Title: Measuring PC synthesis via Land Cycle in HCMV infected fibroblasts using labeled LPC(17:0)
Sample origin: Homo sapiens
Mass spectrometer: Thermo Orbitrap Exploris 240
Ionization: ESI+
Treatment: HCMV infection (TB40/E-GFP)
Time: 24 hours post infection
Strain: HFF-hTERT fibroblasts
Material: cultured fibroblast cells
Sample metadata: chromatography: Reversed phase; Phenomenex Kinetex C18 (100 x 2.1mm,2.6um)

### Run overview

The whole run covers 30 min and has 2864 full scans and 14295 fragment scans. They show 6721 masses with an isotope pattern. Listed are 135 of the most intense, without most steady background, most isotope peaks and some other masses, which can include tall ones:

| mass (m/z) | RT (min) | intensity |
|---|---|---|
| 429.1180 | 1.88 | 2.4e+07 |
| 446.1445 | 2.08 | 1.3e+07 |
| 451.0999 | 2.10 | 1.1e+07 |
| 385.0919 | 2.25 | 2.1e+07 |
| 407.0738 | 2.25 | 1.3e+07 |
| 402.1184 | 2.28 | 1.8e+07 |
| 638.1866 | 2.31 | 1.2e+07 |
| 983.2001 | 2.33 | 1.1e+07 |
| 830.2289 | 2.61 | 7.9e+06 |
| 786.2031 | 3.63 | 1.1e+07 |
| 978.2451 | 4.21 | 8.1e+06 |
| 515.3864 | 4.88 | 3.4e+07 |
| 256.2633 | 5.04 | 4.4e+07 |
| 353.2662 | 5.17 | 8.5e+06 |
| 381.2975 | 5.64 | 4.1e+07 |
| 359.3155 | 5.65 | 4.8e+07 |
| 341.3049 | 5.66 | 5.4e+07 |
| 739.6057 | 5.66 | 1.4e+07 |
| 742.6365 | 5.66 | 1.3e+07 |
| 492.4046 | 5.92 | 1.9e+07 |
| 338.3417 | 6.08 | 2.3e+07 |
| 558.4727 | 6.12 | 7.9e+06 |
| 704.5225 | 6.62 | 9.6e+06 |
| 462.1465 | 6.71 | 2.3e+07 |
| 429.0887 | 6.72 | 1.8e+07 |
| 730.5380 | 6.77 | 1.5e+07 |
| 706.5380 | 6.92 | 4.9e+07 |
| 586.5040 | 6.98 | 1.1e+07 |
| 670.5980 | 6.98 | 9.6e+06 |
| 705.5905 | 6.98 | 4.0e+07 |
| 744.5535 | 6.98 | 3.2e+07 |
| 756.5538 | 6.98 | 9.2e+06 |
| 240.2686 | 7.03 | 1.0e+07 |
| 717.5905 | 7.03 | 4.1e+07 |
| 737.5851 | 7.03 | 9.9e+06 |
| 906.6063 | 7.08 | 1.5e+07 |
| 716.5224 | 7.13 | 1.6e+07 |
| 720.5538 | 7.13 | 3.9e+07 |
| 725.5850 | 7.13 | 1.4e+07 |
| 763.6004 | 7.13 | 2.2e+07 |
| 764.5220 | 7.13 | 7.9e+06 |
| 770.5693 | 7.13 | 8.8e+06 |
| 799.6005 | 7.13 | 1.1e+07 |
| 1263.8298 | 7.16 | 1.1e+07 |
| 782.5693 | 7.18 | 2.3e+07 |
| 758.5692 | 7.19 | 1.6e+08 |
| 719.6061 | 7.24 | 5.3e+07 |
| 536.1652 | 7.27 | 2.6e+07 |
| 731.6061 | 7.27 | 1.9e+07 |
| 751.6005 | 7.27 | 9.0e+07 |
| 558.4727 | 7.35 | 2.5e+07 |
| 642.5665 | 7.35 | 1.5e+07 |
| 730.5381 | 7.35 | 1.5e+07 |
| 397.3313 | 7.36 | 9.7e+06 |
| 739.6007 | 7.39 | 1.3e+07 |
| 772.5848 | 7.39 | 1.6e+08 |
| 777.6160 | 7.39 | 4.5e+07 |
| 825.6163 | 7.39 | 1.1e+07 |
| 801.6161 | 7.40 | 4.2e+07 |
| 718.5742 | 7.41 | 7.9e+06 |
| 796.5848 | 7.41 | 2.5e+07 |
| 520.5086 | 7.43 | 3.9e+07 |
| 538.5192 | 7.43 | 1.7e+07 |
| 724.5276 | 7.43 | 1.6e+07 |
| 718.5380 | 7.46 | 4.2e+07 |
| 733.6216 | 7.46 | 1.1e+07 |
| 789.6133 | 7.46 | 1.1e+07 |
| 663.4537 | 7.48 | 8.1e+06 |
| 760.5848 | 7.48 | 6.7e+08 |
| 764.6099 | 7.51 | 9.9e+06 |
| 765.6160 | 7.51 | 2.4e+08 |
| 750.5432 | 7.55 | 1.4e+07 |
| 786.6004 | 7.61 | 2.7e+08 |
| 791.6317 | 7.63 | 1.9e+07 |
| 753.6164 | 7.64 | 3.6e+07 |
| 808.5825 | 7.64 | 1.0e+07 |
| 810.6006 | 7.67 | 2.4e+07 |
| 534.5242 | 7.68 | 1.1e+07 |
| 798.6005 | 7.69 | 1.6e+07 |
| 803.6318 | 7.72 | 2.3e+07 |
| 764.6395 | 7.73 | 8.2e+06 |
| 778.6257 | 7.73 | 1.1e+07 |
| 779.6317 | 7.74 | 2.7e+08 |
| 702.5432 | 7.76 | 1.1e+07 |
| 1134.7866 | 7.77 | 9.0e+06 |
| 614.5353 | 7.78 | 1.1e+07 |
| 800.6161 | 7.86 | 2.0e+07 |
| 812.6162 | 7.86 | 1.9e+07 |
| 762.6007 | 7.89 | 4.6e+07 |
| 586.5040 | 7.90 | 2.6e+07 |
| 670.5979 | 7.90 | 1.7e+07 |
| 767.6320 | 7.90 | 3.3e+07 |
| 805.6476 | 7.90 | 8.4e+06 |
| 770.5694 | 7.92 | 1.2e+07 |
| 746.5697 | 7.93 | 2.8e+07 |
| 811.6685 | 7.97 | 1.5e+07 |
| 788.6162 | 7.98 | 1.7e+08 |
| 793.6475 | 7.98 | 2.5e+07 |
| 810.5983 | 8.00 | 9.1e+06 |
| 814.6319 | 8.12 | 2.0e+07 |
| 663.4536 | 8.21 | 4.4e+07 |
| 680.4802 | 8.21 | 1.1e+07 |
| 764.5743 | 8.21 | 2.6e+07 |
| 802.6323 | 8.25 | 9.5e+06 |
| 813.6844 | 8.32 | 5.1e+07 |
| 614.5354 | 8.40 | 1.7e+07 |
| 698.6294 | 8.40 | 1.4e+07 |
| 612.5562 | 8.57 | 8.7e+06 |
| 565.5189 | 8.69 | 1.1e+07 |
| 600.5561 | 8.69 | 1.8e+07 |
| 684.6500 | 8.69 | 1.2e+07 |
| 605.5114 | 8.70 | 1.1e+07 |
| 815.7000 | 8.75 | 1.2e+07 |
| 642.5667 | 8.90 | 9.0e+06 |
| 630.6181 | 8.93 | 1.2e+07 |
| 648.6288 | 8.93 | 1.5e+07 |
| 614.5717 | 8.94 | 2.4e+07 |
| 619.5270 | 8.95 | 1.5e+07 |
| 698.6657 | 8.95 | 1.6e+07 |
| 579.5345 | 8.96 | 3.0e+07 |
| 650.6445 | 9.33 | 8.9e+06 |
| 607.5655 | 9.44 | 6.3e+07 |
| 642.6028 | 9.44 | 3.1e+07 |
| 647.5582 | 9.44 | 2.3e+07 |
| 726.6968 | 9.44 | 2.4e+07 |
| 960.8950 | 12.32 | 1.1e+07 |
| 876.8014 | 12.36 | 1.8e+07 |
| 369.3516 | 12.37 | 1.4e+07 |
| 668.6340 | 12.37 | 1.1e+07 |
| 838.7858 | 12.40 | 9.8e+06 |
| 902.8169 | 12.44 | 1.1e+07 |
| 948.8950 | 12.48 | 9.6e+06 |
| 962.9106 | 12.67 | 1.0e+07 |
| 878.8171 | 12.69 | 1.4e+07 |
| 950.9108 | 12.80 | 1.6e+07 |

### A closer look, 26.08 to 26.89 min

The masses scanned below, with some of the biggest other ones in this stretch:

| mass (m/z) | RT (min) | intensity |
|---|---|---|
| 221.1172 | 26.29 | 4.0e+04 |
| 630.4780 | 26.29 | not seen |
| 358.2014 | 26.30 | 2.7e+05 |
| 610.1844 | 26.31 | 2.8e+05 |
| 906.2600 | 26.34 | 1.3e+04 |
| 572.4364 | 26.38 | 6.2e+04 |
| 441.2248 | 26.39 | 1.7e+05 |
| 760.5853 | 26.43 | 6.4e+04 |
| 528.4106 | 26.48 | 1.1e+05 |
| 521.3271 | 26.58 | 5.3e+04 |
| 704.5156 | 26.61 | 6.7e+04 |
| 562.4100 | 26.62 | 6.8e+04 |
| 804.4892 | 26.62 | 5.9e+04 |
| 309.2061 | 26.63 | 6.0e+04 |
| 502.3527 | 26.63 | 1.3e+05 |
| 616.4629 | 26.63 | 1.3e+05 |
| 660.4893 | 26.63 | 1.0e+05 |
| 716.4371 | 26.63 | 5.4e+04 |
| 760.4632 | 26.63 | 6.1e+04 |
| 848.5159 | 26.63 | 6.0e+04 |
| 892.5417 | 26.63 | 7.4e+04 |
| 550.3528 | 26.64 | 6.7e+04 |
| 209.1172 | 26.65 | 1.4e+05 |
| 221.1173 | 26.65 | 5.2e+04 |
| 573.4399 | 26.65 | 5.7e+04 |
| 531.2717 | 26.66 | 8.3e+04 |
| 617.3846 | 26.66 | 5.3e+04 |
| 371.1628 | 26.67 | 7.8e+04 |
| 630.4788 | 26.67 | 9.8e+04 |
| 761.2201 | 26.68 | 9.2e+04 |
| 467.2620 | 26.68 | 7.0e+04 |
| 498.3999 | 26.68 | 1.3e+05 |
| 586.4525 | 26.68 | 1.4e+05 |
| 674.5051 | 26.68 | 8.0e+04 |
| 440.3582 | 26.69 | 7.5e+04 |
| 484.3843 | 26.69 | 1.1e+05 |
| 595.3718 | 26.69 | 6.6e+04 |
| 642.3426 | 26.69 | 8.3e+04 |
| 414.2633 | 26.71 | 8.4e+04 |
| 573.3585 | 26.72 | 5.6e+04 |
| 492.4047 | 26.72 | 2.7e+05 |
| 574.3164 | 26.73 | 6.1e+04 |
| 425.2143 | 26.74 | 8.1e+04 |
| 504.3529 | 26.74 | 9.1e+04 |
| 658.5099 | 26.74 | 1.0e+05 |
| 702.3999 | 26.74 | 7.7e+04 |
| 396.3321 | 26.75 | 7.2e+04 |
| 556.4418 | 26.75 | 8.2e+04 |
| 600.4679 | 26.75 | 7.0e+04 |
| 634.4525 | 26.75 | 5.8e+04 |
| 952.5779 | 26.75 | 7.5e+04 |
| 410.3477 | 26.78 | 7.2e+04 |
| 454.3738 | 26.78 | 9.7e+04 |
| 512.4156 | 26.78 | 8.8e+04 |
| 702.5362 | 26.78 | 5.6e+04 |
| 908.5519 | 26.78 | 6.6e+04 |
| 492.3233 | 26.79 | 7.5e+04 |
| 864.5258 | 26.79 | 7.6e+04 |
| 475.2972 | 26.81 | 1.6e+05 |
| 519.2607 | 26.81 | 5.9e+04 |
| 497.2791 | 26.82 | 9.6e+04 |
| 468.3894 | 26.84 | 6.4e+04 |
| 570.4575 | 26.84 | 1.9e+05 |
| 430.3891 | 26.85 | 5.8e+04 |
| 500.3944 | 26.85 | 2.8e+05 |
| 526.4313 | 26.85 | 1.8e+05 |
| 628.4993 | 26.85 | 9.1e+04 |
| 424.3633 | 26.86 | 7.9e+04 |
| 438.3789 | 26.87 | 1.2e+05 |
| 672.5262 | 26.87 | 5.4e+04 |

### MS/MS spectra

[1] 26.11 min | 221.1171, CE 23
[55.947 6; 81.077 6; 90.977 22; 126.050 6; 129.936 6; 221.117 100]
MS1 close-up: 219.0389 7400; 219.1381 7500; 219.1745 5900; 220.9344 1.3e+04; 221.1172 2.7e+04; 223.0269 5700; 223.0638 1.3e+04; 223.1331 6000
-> Ion formula probably C13H17O3+. Possibly formed in the source.

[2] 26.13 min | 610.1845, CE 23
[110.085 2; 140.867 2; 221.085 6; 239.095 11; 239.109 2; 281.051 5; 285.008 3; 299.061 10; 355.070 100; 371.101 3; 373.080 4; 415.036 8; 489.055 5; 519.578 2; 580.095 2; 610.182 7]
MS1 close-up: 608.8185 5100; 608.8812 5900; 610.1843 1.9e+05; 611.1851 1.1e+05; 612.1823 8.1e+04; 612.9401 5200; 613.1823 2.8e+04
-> Reads as siloxane background ion.

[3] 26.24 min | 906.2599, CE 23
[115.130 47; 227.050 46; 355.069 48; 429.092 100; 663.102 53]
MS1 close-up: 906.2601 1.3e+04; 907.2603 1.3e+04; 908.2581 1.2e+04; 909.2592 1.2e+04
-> Reads as siloxane background ion. A better scan would help confirm this.

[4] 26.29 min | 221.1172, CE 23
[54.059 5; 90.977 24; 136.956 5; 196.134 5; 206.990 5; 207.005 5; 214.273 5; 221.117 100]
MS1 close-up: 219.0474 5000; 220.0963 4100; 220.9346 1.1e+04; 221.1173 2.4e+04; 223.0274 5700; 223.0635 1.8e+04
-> The ion is C13H17O3+. A better scan would help confirm this.

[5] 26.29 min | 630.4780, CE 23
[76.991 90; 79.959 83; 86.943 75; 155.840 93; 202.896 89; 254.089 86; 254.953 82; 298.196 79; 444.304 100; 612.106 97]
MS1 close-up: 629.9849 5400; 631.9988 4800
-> Ion formula probably C31H68NO11+. A better scan would help confirm this. Much of the strong signal is not assigned to this ion.

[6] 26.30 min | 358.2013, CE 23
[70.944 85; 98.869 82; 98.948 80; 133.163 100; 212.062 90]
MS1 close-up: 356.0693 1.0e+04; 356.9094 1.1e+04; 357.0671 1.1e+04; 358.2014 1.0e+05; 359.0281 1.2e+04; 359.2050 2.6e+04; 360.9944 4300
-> Ion formula probably C21H28NO4+. Much of the strong signal is not assigned to this ion.

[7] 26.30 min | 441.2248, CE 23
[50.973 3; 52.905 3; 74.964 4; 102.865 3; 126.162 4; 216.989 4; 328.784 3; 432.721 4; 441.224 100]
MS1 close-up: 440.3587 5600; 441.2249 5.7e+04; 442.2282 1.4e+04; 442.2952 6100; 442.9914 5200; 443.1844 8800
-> Ion formula probably C24H34NaO6+. This ion alone may not settle the call.

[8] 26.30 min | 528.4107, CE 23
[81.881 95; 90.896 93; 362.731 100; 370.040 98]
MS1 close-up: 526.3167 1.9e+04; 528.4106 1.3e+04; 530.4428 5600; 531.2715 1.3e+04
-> Ion formula probably C26H58NO9+. A better scan would help confirm this. Much of the strong signal is not assigned to this ion.

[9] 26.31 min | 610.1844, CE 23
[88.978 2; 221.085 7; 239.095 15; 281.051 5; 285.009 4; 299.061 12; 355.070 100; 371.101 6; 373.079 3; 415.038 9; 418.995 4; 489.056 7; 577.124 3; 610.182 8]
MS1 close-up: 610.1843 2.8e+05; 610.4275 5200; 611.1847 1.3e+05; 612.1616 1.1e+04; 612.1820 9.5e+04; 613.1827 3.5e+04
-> Reads as siloxane background ion.

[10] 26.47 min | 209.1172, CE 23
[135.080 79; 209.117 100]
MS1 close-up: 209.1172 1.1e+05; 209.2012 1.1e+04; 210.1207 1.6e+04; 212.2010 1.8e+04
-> The ion is C12H17O3+.
Assigned peaks:
209.117 = precursor
135.080 = C9H11O+ (loss of C3H6O2)

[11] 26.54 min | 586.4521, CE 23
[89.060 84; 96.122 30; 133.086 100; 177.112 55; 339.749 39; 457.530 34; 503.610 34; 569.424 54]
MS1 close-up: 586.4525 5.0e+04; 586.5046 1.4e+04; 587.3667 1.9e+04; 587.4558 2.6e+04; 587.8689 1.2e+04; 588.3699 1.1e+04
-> C29H64NO10+; most likely C29H60O10 as [M+NH4]+. No structure assigned. Likely class: Organooxygen compounds.
Assigned peaks:
177.112 = C8H17O4+
133.086 = C6H13O3+
89.060 = C4H9O2+
Possible structures for C29H60O10 [M+NH4]+ (probability):
CCCCCCCCCCCOCCOCCOCCOCCOCCOCCOCCOCCOCCO (0.45)
something else (0.55)

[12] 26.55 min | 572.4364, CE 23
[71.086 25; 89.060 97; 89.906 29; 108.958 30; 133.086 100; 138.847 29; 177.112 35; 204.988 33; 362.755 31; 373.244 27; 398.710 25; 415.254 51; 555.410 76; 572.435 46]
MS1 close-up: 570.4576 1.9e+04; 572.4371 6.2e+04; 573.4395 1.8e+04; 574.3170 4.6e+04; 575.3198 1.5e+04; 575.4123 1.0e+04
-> C28H62NO10+; most likely C28H58O10 as [M+NH4]+. No structure assigned.
Assigned peaks:
572.435 = precursor
555.410 = C28H59O10+ (loss of NH3)
415.254 = C18H39O10+
177.112 = C8H17O4+
133.086 = C6H13O3+
89.060 = C4H9O2+
71.086 = C5H11+
Possible structures for C28H58O10 [M+NH4]+ (probability):
CCCCCCCCCCOCCOCCOCCOCCOCCOCCOCCOCCOCCO (0.55)
CC(C)CCCCCCCOCCOCCOCCOCCOCCOCCOCCOCCOCCO (0.04)
something else (0.41)

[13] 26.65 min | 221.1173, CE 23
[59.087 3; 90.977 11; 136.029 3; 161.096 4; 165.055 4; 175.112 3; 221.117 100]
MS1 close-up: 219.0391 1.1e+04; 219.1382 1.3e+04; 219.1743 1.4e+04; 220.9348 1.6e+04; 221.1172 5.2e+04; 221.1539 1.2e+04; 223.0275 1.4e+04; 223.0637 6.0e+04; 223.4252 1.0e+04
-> Ion formula probably C13H17O3+.

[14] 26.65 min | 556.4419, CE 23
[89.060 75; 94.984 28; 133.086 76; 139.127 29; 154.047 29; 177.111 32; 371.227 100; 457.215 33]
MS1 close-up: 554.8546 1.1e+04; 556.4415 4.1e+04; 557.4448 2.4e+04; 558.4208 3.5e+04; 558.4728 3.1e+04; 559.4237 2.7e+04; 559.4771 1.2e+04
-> [M+NH4]+ of C28H58O9; a weak lead is Octaethylene glycol monododecyl ether, CCCCCCCCCCCCOCCOCCOCCOCCOCCOCCOCCOCCO or something close to it.
Assigned peaks:
371.227 = C16H35O9+
177.111 = C8H17O4+
133.086 = C6H13O3+
89.060 = C4H9O2+

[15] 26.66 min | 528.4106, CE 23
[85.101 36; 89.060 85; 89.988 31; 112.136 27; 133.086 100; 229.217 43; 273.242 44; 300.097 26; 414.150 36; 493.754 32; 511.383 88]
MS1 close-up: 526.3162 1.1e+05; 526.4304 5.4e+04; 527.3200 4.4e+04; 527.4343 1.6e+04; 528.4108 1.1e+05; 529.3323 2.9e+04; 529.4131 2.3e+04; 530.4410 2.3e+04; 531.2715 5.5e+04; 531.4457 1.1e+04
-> [M+NH4]+ of C26H54O9; a weak lead is CCCCCCCCCCOCCOCCOCCOCCOCCOCCOCCOCCO or something close to it.
Assigned peaks:
511.383 = C26H55O9+ (loss of NH3)
273.242 = C16H33O3+
133.086 = C6H13O3+
89.060 = C4H9O2+
85.101 = C6H13+

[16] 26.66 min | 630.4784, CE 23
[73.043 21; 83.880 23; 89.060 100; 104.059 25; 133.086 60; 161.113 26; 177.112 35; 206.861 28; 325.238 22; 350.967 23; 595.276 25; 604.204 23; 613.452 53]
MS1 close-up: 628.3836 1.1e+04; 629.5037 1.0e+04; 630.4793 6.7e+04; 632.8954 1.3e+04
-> Ion formula probably C31H68NO11+.
Assigned peaks:
613.452 = C31H65O11+ (loss of NH3)
325.238 = C19H33O4+
177.112 = C8H17O4+
133.086 = C6H13O3+
89.060 = C4H9O2+

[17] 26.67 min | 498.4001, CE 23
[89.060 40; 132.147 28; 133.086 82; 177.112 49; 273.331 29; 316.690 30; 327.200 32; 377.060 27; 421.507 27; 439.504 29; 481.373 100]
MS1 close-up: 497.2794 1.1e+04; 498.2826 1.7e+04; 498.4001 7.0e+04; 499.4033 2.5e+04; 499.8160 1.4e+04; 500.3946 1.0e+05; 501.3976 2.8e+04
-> C25H56NO8+; most likely C25H52O8 as [M+NH4]+. No structure assigned.
Assigned peaks:
481.373 = C25H53O8+ (loss of NH3)
327.200 = C14H31O8+
177.112 = C8H17O4+
133.086 = C6H13O3+
89.060 = C4H9O2+
Possible structures for C25H52O8 [M+NH4]+ (probability):
CCCCCCCCCCCOCCOCCOCCOCCOCCOCCOCCO (0.51)
something else (0.49)

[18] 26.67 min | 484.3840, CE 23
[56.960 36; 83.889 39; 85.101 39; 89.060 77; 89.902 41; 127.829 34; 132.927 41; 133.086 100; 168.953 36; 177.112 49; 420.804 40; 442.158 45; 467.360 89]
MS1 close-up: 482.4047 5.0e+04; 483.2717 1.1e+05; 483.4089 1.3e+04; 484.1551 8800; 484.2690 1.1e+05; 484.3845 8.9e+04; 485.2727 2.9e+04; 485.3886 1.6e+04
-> Ion formula probably C24H54NO8+. The spectrum may be mixed.

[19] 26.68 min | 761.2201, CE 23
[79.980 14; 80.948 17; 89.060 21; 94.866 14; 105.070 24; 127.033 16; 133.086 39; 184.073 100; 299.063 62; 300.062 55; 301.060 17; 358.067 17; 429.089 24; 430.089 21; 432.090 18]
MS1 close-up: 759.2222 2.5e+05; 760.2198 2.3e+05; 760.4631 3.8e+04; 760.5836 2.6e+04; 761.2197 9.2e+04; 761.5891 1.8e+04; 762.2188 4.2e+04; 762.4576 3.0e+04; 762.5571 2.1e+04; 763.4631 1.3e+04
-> Not annotated.

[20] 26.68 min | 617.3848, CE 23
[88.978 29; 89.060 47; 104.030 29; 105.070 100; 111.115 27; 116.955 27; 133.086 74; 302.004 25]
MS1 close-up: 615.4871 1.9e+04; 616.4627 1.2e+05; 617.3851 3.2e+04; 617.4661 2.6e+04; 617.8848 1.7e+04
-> Unknown. The spectrum may be mixed.

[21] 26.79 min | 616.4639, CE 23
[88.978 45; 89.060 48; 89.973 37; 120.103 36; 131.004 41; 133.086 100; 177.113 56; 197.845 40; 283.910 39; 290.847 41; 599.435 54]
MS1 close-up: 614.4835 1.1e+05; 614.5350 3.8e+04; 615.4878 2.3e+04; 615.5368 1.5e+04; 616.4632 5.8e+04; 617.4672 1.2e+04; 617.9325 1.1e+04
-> Ion formula probably C30H66NO11+. A better scan would help confirm this.

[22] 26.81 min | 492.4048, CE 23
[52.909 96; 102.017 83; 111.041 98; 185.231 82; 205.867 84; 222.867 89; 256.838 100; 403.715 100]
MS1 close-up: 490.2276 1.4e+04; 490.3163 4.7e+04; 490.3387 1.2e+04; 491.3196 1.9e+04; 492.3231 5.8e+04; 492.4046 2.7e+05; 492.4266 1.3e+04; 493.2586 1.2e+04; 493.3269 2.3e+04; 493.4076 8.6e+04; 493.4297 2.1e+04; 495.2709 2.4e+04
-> Ion formula probably C30H54NO4+. A better scan would help confirm this. Much of the strong signal is not assigned to this ion.

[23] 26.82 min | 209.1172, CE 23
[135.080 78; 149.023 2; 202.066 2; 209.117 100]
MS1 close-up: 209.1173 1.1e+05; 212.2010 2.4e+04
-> C12H17O3+; most likely C12H16O3 as [M+H]+. No structure assigned.
Assigned peaks:
209.117 = precursor
135.080 = C9H11O+ (loss of C3H6O2)

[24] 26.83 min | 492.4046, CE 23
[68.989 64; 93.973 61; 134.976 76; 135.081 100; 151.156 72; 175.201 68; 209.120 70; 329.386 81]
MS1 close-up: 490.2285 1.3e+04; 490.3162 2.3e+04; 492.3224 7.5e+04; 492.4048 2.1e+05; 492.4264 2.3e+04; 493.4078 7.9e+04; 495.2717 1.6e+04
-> Ion formula probably C30H54NO4+. A better scan would help confirm this. Much of the strong signal is not assigned to this ion.

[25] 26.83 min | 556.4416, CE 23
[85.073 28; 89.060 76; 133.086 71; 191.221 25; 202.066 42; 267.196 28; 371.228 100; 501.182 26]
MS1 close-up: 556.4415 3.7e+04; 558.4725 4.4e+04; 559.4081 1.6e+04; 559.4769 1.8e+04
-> [M+NH4]+ of C28H58O9; a weak lead is Octaethylene glycol monododecyl ether, CCCCCCCCCCCCOCCOCCOCCOCCOCCOCCOCCOCCO or something close to it.
Assigned peaks:
371.228 = C16H35O9+
267.196 = C16H27O3+
133.086 = C6H13O3+
89.060 = C4H9O2+

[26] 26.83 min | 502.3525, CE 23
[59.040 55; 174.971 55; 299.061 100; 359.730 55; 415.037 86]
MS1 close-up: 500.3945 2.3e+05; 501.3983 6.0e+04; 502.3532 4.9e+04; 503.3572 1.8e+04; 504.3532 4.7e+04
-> Reads as siloxane background ion. A better scan would help confirm this.

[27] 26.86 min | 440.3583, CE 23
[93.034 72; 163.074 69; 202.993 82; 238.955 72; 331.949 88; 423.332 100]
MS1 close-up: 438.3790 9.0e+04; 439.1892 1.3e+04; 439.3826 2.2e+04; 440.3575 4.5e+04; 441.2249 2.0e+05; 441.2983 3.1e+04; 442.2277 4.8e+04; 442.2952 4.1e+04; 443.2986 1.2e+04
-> C22H50NO7+; most likely C22H46O7 as [M+NH4]+. No structure assigned. A better scan would help confirm this.
Assigned peaks:
423.332 = C22H47O7+ (loss of NH3)
163.074 = C10H11O2+
93.034 = C6H5O+
Possible structures for C22H46O7 [M+NH4]+ (probability):
CCCCCCCCCCOCCOCCOCCOCCOCCOCCO (0.29)
CCCCCCC(CCC)OCCOCCOCCOCCOCCOCCO (0.03)
something else (0.68)

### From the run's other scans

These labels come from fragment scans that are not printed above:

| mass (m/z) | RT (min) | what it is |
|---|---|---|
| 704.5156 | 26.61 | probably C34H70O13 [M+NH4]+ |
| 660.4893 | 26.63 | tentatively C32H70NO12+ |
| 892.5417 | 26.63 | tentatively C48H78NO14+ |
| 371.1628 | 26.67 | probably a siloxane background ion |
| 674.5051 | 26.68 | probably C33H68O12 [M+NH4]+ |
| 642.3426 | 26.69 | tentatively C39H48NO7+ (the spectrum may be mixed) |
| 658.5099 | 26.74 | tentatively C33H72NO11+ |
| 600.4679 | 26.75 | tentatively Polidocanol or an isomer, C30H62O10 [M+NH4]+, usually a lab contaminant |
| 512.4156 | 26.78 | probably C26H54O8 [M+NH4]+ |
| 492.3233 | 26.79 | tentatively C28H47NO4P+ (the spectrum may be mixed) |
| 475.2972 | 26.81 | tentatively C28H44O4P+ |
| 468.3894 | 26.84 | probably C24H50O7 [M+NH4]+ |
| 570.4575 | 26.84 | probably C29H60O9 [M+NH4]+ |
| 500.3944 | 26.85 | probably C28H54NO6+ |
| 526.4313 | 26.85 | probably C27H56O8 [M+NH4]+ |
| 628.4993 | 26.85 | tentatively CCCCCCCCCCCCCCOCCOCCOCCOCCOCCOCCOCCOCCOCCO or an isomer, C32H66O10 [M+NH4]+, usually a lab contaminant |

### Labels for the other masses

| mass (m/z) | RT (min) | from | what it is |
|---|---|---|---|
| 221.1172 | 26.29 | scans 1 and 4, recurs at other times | tentatively C13H17O3+ (perhaps background, or a peak's tail) |
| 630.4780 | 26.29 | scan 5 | tentatively C31H68NO11+ (the spectrum may be mixed) (not in the survey scan, so doubtful) |
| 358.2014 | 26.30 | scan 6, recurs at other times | tentatively C21H28NO4+ (the spectrum may be mixed) (perhaps background, or a peak's tail) |
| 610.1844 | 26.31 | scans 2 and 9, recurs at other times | probably a siloxane background ion (perhaps background, or a peak's tail) |
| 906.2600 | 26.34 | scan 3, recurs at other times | probably a siloxane background ion (perhaps background, or a peak's tail) |
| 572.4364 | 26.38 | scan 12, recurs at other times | probably C28H58O10 [M+NH4]+ (perhaps background, or a peak's tail) |
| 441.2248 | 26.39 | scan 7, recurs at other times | tentatively C24H34NaO6+ (perhaps background, or a peak's tail) |
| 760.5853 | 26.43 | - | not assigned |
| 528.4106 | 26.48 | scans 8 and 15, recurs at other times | tentatively CCCCCCCCCCOCCOCCOCCOCCOCCOCCOCCOCCO or an isomer, C26H54O9 [M+NH4]+, usually a lab contaminant (perhaps background, or a peak's tail) |
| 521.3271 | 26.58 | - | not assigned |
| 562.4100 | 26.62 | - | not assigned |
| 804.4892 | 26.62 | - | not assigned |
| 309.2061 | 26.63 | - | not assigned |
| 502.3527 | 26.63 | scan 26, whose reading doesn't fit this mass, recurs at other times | not assigned (perhaps background, or a peak's tail) |
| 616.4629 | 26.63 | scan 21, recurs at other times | tentatively C30H66NO11+ (perhaps background, or a peak's tail) |
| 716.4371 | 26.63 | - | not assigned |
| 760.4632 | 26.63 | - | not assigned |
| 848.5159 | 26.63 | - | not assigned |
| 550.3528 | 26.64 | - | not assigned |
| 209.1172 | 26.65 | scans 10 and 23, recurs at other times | probably C12H16O3 [M+H]+ (perhaps background, or a peak's tail) |
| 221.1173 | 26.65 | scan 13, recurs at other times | tentatively C13H17O3+ (perhaps background, or a peak's tail) |
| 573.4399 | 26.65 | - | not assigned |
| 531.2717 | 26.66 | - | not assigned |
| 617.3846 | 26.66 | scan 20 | not assigned |
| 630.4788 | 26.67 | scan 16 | tentatively C31H68NO11+ |
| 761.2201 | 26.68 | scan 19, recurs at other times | not assigned (perhaps background, or a peak's tail) |
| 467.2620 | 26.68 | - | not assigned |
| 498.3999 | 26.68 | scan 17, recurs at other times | probably C25H52O8 [M+NH4]+ (perhaps background, or a peak's tail) |
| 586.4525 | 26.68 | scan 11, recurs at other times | probably C29H60O10 [M+NH4]+ (perhaps background, or a peak's tail) |
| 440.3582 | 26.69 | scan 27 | probably C22H46O7 [M+NH4]+ |
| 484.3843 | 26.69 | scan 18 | tentatively C24H54NO8+ (the spectrum may be mixed) |
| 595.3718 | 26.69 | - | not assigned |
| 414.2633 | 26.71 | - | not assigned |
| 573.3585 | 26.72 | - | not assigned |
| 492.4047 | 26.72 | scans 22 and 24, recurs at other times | tentatively C30H54NO4+ (the spectrum may be mixed) (perhaps background, or a peak's tail) |
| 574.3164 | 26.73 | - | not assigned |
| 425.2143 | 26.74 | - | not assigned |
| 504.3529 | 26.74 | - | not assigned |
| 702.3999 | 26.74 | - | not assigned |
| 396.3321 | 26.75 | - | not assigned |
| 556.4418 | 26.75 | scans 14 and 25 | tentatively Octaethylene glycol monododecyl ether or an isomer, C28H58O9 [M+NH4]+, usually a lab contaminant |
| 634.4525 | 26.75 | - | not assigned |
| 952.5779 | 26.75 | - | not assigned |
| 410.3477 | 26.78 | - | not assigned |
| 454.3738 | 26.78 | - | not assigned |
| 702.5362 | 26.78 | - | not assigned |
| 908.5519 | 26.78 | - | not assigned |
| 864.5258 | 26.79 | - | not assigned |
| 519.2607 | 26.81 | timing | probably [M+2Na-H]+ of the molecule that gives 475.2972 (tentatively C28H43O4P) |
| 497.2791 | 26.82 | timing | probably [M+Na]+ of the molecule that gives 475.2972 (tentatively C28H43O4P) |
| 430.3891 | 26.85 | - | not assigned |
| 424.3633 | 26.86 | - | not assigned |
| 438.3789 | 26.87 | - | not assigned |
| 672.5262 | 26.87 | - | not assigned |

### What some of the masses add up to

- At 26.81 min, 3 masses probably come from one molecule, C28H43O4P: 475.2972 [M+H]+, 497.2791 [M+Na]+ and 519.2607 [M+2Na-H]+.